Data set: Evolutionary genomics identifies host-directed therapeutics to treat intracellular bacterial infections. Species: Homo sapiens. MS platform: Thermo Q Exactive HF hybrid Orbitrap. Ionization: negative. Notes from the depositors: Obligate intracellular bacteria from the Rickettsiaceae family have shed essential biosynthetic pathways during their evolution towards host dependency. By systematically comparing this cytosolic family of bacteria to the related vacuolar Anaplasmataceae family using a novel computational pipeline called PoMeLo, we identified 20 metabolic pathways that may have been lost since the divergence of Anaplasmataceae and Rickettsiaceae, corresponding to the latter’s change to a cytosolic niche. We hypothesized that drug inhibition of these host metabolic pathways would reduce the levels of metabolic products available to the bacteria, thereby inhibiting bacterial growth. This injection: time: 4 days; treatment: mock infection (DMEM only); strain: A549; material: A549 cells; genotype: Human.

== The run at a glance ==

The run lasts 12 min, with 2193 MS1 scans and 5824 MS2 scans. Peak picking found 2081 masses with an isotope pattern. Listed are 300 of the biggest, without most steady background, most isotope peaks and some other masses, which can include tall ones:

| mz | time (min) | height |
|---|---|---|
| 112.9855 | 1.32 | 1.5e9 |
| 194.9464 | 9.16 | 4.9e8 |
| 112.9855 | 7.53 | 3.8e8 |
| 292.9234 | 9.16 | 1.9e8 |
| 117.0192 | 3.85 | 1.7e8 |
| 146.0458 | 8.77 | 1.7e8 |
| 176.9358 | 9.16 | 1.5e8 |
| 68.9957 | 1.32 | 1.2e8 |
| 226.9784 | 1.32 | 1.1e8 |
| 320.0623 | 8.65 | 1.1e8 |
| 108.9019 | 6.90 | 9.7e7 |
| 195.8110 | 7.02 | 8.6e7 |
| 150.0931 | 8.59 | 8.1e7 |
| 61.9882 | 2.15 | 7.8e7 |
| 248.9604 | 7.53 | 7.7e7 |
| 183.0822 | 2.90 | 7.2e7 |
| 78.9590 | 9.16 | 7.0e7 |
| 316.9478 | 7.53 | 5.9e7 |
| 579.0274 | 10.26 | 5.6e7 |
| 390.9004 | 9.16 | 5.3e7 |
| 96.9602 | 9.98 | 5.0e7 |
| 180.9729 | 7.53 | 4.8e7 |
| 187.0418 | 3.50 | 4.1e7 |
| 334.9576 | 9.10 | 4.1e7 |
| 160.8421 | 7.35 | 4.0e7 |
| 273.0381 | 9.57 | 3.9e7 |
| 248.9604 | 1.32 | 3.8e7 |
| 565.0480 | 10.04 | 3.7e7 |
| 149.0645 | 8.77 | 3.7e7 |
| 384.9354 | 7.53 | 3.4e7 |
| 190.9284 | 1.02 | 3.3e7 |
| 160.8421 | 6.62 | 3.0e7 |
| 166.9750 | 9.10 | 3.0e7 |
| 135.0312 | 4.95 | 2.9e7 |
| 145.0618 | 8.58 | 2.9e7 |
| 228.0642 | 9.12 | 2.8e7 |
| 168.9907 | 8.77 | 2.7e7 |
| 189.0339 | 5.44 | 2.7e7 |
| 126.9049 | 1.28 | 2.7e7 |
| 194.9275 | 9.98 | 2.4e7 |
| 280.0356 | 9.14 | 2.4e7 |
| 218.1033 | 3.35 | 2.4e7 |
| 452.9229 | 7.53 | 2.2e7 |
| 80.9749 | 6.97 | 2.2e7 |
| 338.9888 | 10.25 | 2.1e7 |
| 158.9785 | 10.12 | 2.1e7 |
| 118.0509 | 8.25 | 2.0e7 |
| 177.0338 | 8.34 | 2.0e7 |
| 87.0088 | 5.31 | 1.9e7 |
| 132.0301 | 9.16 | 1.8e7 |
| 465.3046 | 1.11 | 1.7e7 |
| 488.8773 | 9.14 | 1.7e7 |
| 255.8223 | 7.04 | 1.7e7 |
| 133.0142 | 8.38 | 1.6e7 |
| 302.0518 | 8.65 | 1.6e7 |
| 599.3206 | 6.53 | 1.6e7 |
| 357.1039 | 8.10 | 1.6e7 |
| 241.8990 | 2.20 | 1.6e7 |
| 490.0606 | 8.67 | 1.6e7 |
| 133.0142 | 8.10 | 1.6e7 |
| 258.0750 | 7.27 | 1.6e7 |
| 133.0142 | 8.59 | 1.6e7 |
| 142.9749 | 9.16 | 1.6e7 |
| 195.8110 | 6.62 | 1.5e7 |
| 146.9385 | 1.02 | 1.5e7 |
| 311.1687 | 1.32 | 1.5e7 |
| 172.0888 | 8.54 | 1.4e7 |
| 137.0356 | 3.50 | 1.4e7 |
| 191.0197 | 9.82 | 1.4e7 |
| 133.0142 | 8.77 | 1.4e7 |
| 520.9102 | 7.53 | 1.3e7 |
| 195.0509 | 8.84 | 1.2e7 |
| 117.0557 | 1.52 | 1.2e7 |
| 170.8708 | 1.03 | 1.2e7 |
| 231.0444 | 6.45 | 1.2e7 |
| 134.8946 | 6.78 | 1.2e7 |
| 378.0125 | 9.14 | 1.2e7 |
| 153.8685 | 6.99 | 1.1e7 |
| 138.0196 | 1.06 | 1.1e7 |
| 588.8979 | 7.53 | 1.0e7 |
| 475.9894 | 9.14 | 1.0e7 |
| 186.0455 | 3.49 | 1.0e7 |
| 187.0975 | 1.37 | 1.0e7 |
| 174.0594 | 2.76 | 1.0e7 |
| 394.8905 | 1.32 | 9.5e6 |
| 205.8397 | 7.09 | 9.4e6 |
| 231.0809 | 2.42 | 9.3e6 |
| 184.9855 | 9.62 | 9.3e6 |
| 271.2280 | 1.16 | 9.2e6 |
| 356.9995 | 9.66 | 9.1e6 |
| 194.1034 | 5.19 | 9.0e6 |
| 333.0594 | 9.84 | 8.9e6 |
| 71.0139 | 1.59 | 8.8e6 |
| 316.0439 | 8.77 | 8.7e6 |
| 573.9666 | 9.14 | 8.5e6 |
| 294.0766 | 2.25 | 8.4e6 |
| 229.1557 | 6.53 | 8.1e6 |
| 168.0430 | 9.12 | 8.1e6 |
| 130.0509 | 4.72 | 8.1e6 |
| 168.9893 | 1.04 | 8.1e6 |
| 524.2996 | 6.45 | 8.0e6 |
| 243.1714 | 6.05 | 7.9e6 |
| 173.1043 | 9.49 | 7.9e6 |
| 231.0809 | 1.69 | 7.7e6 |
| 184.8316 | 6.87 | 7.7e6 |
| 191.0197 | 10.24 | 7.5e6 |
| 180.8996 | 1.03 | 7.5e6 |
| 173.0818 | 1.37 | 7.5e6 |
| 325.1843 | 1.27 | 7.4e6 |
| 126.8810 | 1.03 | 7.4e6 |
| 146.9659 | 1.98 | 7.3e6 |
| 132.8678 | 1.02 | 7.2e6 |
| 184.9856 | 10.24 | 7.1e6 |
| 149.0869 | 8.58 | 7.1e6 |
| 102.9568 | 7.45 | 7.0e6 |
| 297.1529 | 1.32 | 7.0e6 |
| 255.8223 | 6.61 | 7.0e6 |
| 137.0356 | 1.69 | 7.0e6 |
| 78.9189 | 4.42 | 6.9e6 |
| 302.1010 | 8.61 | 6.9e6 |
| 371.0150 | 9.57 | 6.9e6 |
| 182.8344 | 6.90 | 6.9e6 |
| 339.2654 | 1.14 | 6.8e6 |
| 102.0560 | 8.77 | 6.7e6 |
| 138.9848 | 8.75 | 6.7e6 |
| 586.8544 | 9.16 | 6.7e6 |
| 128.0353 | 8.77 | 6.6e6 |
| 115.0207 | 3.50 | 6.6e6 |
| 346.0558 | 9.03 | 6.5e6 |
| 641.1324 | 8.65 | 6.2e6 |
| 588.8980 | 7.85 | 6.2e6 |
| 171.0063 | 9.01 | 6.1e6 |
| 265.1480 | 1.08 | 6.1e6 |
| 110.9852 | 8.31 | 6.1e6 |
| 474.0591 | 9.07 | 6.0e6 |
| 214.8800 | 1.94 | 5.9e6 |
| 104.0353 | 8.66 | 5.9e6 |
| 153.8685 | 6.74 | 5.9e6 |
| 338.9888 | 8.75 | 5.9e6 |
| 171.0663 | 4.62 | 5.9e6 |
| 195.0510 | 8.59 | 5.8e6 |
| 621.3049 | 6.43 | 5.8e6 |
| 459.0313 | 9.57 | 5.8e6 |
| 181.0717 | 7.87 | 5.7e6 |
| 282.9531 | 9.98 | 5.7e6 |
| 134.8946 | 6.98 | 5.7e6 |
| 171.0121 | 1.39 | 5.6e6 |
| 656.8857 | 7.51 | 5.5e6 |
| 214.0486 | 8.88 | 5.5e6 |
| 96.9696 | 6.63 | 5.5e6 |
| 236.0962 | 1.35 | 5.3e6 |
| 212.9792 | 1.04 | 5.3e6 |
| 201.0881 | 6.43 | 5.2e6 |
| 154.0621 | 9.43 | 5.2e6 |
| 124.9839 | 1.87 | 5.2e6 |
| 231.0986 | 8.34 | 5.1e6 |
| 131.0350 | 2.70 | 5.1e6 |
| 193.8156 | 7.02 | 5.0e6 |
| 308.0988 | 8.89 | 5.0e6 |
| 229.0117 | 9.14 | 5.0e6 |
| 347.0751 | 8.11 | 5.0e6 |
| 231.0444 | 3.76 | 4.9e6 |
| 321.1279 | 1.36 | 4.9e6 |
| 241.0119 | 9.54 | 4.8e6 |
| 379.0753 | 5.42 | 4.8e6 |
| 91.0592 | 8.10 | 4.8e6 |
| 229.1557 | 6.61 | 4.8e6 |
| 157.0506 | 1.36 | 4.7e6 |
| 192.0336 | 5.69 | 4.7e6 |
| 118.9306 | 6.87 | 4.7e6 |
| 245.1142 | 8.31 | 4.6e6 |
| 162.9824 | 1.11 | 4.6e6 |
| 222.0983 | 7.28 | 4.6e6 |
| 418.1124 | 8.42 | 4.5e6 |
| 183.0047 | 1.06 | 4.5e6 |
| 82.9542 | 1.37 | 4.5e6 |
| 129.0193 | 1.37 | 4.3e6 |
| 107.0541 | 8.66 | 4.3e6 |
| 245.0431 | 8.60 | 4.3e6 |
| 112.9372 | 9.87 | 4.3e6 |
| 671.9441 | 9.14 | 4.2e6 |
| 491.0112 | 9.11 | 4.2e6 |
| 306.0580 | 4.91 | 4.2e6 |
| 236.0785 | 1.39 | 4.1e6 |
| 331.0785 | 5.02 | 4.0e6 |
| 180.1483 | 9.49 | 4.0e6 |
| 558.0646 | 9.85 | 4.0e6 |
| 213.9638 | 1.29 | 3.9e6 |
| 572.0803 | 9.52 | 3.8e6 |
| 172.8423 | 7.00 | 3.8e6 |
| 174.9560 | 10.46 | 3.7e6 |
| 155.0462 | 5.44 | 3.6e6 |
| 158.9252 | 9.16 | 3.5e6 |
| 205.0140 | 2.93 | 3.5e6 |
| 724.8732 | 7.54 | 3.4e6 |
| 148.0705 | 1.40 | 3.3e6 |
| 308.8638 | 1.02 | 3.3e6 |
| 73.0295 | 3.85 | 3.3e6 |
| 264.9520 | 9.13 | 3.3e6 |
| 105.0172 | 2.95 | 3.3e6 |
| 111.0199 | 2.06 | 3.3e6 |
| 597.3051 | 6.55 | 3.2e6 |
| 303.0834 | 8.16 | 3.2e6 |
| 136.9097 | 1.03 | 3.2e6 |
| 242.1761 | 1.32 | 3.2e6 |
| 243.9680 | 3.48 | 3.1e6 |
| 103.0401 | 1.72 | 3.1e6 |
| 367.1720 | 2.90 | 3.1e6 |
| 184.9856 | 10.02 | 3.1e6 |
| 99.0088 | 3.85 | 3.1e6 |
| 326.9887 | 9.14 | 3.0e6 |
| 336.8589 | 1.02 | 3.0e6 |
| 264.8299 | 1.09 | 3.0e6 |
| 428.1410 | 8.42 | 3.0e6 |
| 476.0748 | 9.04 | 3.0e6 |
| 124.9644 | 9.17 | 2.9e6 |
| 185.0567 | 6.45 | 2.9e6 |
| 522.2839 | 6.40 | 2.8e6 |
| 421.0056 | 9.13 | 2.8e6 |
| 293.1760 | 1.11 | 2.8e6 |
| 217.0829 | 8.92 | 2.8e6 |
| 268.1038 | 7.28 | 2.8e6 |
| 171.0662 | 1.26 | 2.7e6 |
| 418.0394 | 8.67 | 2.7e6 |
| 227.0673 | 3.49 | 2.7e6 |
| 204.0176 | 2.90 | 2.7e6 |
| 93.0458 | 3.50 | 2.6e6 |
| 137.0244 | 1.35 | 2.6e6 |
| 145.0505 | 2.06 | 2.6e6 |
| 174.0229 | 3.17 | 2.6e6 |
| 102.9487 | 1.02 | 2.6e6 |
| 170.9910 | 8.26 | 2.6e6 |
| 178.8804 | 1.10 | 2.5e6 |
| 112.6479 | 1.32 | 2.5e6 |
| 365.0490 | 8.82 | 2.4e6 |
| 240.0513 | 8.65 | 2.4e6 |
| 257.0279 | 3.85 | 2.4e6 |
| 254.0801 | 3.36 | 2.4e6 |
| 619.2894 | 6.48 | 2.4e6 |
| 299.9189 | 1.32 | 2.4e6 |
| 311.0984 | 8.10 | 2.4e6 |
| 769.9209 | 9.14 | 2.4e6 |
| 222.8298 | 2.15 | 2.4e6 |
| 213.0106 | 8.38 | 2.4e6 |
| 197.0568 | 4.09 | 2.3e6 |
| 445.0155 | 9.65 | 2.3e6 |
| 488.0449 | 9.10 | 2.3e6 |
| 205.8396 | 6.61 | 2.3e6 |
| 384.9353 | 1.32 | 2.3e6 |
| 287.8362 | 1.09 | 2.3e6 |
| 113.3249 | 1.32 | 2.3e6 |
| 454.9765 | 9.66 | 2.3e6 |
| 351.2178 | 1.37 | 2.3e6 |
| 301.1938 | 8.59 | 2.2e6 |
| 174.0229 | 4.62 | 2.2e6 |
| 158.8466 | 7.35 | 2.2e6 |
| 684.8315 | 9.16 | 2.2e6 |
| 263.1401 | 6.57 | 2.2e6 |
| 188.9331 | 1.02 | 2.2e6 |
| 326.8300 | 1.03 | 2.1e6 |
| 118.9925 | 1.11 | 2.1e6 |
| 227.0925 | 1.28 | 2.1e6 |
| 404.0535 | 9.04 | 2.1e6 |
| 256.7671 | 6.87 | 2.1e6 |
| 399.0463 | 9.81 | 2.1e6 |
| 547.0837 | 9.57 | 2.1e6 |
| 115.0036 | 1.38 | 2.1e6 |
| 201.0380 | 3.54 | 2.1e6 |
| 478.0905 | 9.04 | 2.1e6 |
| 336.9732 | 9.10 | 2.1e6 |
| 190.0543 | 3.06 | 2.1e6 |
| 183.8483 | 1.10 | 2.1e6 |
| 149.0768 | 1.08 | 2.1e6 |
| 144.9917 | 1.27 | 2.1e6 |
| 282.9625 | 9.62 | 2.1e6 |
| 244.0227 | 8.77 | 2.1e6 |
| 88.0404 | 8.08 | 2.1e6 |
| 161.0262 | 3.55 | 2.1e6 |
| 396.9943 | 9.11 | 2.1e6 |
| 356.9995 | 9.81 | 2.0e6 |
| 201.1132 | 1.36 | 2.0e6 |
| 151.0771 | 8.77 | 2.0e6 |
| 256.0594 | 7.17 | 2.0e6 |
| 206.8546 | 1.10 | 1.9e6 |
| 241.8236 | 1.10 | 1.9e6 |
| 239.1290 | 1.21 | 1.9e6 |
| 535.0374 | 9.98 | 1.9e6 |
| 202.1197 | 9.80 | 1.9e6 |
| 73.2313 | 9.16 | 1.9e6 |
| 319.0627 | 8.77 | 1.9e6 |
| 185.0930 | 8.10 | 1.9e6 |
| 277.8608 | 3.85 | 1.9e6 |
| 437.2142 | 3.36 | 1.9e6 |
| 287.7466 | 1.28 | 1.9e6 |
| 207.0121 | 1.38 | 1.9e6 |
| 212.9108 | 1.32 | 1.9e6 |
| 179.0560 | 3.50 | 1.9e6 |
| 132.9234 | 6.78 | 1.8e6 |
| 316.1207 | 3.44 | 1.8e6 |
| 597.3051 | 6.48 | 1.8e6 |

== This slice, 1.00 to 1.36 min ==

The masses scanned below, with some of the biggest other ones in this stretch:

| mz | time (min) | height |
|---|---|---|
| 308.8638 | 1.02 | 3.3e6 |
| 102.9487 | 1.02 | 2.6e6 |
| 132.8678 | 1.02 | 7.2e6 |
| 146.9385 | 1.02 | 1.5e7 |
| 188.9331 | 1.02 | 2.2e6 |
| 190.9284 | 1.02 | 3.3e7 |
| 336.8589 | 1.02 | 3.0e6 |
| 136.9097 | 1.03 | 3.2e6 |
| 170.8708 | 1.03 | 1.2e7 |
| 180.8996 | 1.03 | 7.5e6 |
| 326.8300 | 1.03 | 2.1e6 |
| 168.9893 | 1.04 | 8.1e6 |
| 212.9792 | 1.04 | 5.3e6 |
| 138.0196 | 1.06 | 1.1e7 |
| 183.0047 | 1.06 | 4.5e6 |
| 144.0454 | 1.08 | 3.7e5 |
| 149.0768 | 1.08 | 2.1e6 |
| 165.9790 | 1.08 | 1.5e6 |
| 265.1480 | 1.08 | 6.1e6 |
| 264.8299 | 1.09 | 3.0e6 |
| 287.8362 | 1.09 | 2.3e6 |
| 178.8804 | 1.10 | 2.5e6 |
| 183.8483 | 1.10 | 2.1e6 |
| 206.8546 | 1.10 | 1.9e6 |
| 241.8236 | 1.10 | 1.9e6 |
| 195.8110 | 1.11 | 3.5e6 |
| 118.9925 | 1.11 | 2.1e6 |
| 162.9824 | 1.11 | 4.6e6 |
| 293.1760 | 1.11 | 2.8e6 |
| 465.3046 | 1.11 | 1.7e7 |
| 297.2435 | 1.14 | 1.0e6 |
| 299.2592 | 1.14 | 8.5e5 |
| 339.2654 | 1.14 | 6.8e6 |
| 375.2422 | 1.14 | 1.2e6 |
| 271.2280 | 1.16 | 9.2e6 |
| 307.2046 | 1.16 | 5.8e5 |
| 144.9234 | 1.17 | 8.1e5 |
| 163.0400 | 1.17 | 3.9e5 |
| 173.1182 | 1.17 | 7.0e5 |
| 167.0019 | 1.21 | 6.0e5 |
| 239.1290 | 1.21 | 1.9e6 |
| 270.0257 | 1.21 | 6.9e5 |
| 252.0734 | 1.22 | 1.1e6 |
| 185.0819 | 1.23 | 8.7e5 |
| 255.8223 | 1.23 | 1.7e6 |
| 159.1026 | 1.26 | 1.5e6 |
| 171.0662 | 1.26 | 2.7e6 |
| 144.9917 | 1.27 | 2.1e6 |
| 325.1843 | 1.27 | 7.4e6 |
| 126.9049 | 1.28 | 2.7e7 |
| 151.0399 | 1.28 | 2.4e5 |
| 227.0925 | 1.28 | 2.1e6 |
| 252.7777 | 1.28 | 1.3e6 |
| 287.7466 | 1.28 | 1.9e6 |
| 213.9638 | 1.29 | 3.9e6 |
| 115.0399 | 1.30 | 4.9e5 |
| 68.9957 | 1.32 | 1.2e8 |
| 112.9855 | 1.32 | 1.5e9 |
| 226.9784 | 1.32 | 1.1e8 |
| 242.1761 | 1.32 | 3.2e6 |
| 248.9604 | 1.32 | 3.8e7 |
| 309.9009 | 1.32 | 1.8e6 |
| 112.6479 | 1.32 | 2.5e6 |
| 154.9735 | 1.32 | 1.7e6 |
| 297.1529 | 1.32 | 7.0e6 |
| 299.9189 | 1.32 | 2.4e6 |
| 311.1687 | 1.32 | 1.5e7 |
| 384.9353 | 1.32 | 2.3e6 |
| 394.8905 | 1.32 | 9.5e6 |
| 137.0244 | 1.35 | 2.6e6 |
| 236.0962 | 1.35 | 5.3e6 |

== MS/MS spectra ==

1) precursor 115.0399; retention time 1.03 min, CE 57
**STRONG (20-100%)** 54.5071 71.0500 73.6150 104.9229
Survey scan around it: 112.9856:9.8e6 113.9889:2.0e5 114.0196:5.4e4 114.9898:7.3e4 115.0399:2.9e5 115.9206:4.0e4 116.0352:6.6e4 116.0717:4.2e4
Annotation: Mass differences fit CO2 to 71.0500. C5H7O3-; most likely C5H8O3 as [M-H]-. No structure assigned. Much of the strong signal is not assigned to this ion.

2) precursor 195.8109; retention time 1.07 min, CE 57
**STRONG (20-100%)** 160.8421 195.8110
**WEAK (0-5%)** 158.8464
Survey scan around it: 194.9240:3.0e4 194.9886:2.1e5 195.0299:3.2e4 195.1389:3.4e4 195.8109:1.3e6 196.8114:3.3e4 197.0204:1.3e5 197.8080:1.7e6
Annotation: Likely inorganic or metal-containing ion.

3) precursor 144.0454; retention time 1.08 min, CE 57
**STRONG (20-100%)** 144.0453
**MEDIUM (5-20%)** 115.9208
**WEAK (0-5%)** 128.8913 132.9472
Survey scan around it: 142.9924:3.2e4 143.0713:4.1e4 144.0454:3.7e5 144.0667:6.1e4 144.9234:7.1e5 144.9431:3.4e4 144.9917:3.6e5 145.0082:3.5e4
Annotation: Ion formula probably C9H6NO-.

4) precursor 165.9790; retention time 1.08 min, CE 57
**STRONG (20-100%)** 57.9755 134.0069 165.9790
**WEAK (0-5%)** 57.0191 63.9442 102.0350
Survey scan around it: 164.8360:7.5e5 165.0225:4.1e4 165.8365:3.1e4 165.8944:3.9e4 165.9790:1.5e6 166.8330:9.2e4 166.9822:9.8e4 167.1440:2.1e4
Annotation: Fragments: 134.0069 C7H4NS-, 102.0350 C7H4N-, 57.9755 CNS-. 2-Mercaptobenzothiazole, Sc1nc2ccccc2s1; C7H5NS2, [M-H]-. No standard was run. Likely class: Benzothiazoles.
Candidates for C7H5NS2 [M-H]-, with the chance of each:
- 2-Mercaptobenzothiazole, Sc1nc2ccccc2s1 0.91
- other 0.09

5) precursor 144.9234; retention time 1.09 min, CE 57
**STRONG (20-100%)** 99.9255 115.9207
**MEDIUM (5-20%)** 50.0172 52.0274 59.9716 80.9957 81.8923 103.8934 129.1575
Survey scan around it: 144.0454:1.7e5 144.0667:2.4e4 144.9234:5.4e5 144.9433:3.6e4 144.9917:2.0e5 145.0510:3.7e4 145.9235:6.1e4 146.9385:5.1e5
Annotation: Likely inorganic or metal-containing ion. A better scan would help confirm this.

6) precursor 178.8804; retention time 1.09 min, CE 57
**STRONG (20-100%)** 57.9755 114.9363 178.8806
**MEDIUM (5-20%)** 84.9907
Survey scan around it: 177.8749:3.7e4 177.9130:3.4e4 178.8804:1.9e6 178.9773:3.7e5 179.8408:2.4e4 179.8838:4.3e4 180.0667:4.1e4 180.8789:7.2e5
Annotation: Likely inorganic or metal-containing ion.

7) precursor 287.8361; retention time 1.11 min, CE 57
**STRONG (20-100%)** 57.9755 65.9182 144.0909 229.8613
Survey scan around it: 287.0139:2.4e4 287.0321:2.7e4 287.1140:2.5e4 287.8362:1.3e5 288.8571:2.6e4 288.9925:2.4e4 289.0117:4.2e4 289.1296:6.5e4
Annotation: Likely inorganic or metal-containing ion.

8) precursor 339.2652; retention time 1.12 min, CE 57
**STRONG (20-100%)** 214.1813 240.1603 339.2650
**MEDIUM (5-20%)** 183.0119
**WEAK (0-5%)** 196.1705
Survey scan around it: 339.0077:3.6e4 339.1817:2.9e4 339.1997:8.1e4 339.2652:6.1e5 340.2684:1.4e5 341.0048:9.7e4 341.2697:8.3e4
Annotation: The ion is C19H35N2O3-.

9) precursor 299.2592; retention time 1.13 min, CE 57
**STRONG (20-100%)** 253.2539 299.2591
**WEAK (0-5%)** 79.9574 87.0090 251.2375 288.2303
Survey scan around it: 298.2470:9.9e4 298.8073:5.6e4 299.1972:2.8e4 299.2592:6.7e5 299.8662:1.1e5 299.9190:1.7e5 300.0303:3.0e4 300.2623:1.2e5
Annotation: The ion is C18H35O3-. Likely class: Fatty Acyls.

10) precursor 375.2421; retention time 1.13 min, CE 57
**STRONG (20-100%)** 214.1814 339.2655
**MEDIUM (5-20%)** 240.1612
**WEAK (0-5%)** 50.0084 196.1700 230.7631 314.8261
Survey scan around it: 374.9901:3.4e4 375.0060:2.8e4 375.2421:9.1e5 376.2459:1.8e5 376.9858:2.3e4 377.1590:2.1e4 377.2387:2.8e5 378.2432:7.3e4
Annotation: Fragments: 339.2655 C19H35N2O3-, 240.1612 C13H22NO3-, 214.1814 C12H24NO2-, 196.1700 C12H22NO-. C19H36ClN2O3-; most likely C19H36N2O3 as [M+Cl]-. No structure assigned.
Candidates for C19H36N2O3 [M+Cl]-, with the chance of each:
- CUDA (internal standard), O=C(O)CCCCCCCCCCCNC(=O)NC1CCCCC1 0.08
- CCC=CCCNC(=O)NCCCCCCCCCCCC(=O)O (in silico) 0.03
- other 0.89

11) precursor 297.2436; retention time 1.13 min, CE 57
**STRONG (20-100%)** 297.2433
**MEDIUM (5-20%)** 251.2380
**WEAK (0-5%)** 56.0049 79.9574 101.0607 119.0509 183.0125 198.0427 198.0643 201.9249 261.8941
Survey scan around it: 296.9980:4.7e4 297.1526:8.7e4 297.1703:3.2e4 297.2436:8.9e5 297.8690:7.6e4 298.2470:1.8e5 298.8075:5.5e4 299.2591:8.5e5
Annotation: The ion is C18H33O3-. Likely class: Fatty Acyls.

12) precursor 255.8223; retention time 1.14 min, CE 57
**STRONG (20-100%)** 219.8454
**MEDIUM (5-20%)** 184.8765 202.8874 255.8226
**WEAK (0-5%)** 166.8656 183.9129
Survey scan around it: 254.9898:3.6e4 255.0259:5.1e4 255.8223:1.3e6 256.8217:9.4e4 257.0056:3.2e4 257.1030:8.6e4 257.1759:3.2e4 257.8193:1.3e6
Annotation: Likely inorganic or metal-containing ion.

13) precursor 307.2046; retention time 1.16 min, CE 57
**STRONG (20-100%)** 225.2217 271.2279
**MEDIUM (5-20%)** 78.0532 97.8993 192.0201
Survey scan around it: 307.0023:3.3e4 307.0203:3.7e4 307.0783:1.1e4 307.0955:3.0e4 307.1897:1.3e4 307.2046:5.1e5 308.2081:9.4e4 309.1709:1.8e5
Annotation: The ion is C16H32ClO3-.

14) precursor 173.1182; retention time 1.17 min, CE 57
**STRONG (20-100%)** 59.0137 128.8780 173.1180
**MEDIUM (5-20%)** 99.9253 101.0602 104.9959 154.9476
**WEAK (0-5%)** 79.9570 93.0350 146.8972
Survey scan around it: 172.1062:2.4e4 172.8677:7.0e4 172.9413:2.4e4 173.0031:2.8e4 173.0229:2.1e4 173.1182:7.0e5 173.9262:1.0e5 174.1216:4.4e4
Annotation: The ion is C9H17O3-.

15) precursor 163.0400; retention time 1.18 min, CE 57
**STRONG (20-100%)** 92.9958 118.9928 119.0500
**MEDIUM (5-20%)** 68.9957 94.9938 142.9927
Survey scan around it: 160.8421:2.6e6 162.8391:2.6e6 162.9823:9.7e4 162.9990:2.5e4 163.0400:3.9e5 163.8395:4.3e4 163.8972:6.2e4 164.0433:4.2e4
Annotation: C9H7O3-; most likely C9H8O3 as [M-H]-. No structure assigned.
Candidates for C9H8O3 [M-H]-, with the chance of each:
- 3-hydroxycinnamic acid, O=C(O)C=Cc1cccc(O)c1 0.07
- 4-Acetylbenzoic acid, CC(=O)c1ccc(C(=O)O)cc1 0.05
- 3-oxo-3-phenylpropionic acid, O=C(O)CC(=O)c1ccccc1 0.05
- p-coumaric acid, O=C(O)C=Cc1ccc(O)cc1 0.04
- other 0.79

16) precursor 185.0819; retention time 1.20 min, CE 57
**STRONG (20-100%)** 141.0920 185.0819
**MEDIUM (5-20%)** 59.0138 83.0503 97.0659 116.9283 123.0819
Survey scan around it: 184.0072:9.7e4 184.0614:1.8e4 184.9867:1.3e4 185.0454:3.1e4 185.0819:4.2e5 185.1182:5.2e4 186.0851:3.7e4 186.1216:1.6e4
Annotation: Assigned ions: 141.0920 C8H13O2-, 123.0819 C8H11O-, 97.0659 C6H9O-, 59.0138 C2H3O2-. C9H13O4-; most likely C9H14O4 as [M-H]-. No structure assigned.
Candidates for C9H14O4 [M-H]-, with the chance of each:
- 1,1-Cyclopentanediacetic acid, O=C(O)CC1(CC(=O)O)CCCC1 0.08
- Gabapentin Related Compound E, O=C(O)CC1(C(=O)O)CCCCC1 0.05
- 3-(Carboxymethyl)-2,2-dimethylcyclobutanecarboxylic acid, CC1(C)C(CC(=O)O)CC1C(=O)O 0.03
- other 0.84

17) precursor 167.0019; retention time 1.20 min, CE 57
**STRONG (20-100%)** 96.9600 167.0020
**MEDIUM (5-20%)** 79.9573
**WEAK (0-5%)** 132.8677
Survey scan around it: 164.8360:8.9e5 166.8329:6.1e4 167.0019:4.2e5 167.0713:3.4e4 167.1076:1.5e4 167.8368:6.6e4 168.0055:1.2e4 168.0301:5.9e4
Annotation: C4H7O5S-; most likely C4H8O5S as [M-H]-. No structure assigned. Likely class: Organic sulfuric acids and derivatives.
Candidates for C4H8O5S [M-H]-, with the chance of each:
- 1-(oxiran-2-yl)ethyl hydrogen sulfate, CC(OS(=O)(=O)O)C1CO1 0.05
- 2-methoxyprop-2-enyl hydrogen sulfate, C=C(COS(=O)(=O)O)OC 0.04
- sulfo 2-methylpropanoate, CC(C)C(=O)OS(=O)(=O)O 0.04
- other 0.87

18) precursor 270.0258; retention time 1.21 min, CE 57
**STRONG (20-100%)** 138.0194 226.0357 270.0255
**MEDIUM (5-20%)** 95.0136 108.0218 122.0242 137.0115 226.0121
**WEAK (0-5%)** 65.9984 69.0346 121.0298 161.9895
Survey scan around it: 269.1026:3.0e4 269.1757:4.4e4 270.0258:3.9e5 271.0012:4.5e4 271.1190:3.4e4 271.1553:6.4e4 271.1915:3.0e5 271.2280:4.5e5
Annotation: C10H8NO8-; most likely C10H9NO8 as [M-H]-. No structure assigned. Likely class: Benzene and substituted derivatives.

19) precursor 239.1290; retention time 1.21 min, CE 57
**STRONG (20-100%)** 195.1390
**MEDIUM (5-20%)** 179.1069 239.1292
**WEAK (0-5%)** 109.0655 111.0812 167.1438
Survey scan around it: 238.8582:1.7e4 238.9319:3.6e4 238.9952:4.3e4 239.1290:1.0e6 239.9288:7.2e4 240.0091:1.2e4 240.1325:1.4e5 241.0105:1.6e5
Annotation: C13H19O4-; most likely C13H20O4 as [M-H]-. No structure assigned.
Candidates for C13H20O4 [M-H]-, with the chance of each:
- CC(C)CC(=O)C1=C(O)C(CC(C)C)OC1=O 0.08
- 2-heptyl-4-methylidene-5-oxooxolane-3-carboxylic acid, C=C1C(=O)OC(CCCCCCC)C1C(=O)O 0.03
- other 0.89

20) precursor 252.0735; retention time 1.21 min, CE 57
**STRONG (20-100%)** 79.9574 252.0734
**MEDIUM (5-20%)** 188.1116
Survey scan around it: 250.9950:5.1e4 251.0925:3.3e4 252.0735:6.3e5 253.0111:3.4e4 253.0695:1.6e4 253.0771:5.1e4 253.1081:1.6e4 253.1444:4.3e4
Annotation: C9H18NO3S2-; most likely C9H19NO3S2 as [M-H]-. No structure assigned.

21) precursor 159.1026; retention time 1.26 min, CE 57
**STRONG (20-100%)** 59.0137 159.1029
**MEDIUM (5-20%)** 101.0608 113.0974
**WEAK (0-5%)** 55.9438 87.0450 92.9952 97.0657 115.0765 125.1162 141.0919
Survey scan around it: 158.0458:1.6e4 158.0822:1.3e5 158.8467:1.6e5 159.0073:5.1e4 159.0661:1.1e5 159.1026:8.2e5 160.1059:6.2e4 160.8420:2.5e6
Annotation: Fragments: 113.0974 C7H13O-, 101.0608 C5H9O2-, 59.0137 C2H3O2-. The ion is C8H15O3-.

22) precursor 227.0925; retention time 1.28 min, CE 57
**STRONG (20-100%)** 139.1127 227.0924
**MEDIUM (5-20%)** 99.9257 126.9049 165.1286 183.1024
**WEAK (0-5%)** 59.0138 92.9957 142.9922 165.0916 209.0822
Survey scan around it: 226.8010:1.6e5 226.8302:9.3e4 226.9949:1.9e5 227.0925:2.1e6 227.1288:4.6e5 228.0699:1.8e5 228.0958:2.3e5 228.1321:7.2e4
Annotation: C11H15O5-; most likely C11H16O5 as [M-H]-. No structure assigned.
Candidates for C11H16O5 [M-H]-, with the chance of each:
- CC1=CC(=O)OC1(O)CCC(C)CC(=O)O 0.06
- other 0.94

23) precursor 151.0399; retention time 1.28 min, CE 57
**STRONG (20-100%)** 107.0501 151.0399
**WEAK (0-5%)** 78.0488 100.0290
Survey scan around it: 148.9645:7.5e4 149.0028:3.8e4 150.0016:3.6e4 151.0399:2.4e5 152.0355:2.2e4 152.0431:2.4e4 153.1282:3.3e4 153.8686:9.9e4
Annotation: C8H7O3-; most likely C8H8O3 as [M-H]-. No structure assigned.
Candidates for C8H8O3 [M-H]-, with the chance of each:
- 3-Methylsalicylic acid, Cc1cccc(C(=O)O)c1O 0.07
- 2-Hydroxyphenylacetic acid, O=C(O)Cc1ccccc1O 0.07
- Mandelic acid, O=C(O)C(O)c1ccccc1 0.04
- other 0.82

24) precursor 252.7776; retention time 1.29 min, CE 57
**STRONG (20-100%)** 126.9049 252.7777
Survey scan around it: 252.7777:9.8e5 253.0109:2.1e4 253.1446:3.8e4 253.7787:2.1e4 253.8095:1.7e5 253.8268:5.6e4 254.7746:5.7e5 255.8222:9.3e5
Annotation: Likely inorganic or metal-containing ion.

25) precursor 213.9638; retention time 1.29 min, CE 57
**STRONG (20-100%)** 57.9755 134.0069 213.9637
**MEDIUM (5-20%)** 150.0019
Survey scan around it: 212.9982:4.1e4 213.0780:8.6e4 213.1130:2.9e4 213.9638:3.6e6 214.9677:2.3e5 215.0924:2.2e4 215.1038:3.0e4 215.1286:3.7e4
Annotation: Fragment formulas: 134.0069 C7H4NS-, 57.9755 CNS-. C7H4NO3S2-; most likely C7H5NO3S2 as [M-H]-. No structure assigned. Likely class: Benzothiazoles.
Candidates for C7H5NO3S2 [M-H]-, with the chance of each:
- 2-Benzothiazolesulfonic acid, O=S(=O)(O)c1nc2ccccc2s1 0.50
- other 0.50

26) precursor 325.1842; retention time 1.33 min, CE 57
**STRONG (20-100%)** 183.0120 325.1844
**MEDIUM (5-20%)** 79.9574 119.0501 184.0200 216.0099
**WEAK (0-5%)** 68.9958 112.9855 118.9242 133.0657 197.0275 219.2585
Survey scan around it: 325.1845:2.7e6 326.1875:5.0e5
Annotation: C18H29O3S-; most likely C18H30O3S as [M-H]-. No structure assigned. Likely class: Benzene and substituted derivatives.
Candidates for C18H30O3S [M-H]-, with the chance of each:
- 4-dodecan-3-ylbenzenesulfonic acid, CCCCCCCCCC(CC)c1ccc(S(=O)(=O)O)cc1 0.14
- 2-dodecan-3-ylbenzenesulfonic acid, CCCCCCCCCC(CC)c1ccccc1S(=O)(=O)O 0.05
- 4-dodecan-2-ylbenzenesulfonic acid, CCCCCCCCCCC(C)c1ccc(S(=O)(=O)O)cc1 0.05
- other 0.76

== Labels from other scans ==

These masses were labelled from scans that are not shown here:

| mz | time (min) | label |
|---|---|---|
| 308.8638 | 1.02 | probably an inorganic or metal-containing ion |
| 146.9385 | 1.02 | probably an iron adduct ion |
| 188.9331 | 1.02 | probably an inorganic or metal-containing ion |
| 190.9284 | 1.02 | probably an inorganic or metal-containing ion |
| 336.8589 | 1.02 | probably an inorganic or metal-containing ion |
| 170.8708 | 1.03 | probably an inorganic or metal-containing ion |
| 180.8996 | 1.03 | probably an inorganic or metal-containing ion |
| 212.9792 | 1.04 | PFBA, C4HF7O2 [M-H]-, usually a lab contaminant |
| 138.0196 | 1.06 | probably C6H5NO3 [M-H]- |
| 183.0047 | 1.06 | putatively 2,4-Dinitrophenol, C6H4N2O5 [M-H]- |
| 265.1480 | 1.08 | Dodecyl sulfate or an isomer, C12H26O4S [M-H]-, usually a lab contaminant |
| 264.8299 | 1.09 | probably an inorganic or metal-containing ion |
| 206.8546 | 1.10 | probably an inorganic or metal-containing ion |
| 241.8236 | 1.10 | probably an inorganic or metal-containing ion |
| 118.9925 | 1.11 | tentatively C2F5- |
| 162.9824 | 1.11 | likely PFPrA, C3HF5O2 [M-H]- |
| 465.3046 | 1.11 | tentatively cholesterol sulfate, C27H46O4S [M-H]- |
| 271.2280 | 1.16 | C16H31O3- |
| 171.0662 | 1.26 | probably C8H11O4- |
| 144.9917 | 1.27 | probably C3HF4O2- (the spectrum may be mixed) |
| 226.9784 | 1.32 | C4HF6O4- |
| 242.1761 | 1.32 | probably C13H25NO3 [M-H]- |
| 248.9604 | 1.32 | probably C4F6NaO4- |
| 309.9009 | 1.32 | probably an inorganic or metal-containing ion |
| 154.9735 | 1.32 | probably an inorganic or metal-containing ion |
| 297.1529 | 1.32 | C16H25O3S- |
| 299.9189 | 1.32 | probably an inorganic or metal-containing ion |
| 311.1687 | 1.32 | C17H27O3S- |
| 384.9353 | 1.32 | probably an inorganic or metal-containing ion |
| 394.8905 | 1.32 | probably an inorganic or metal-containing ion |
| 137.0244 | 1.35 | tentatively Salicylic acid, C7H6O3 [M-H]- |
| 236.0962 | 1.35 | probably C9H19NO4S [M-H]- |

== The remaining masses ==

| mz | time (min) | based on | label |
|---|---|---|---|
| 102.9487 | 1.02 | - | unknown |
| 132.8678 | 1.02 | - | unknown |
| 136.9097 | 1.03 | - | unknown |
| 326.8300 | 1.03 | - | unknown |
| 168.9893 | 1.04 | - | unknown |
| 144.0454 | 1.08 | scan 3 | tentatively C9H6NO- |
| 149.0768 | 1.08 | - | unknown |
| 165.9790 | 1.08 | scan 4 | 2-Mercaptobenzothiazole, C7H5NS2 [M-H]-, usually a lab contaminant |
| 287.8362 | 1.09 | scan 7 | probably an inorganic or metal-containing ion |
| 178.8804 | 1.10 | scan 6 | probably an inorganic or metal-containing ion |
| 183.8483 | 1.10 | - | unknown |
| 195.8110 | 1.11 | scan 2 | probably an inorganic or metal-containing ion |
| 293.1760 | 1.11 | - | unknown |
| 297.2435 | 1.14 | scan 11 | C18H33O3- |
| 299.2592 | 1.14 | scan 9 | C18H35O3- |
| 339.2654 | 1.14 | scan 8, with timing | probably [M-H]- of the molecule that gives 375.2422 (C19H36N2O3) |
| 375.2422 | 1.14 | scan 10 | probably C19H36N2O3 [M+Cl]- |
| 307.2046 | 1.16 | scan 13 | C16H32ClO3- |
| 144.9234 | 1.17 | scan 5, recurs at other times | probably an inorganic or metal-containing ion (perhaps background, or a peak's tail) |
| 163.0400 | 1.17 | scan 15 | probably C9H8O3 [M-H]- |
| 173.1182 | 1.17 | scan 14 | C9H17O3- |
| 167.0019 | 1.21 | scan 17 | probably C4H8O5S [M-H]- |
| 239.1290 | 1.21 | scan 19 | probably C13H20O4 [M-H]- |
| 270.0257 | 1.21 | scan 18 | probably C10H9NO8 [M-H]- |
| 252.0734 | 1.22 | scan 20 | probably C9H19NO3S2 [M-H]- |
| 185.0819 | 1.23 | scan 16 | probably C9H14O4 [M-H]- |
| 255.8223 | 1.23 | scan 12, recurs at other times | probably an inorganic or metal-containing ion (perhaps background, or a peak's tail) |
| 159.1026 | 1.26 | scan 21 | C8H15O3- |
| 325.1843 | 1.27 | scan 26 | probably C18H30O3S [M-H]- |
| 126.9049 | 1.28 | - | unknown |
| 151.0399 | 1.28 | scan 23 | probably C8H8O3 [M-H]- |
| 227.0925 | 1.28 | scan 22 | probably C11H16O5 [M-H]- |
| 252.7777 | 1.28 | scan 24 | probably an inorganic or metal-containing ion |
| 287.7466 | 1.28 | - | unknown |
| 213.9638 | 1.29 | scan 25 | probably C7H5NO3S2 [M-H]- |
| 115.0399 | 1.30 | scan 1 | probably C5H8O3 [M-H]- (the spectrum may be mixed) |
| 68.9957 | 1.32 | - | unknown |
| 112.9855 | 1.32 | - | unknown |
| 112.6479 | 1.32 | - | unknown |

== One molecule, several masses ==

- At 1.14 min, 2 masses probably come from one molecule, C19H36N2O3: 375.2422 [M+Cl]- and 339.2654 [M-H]-.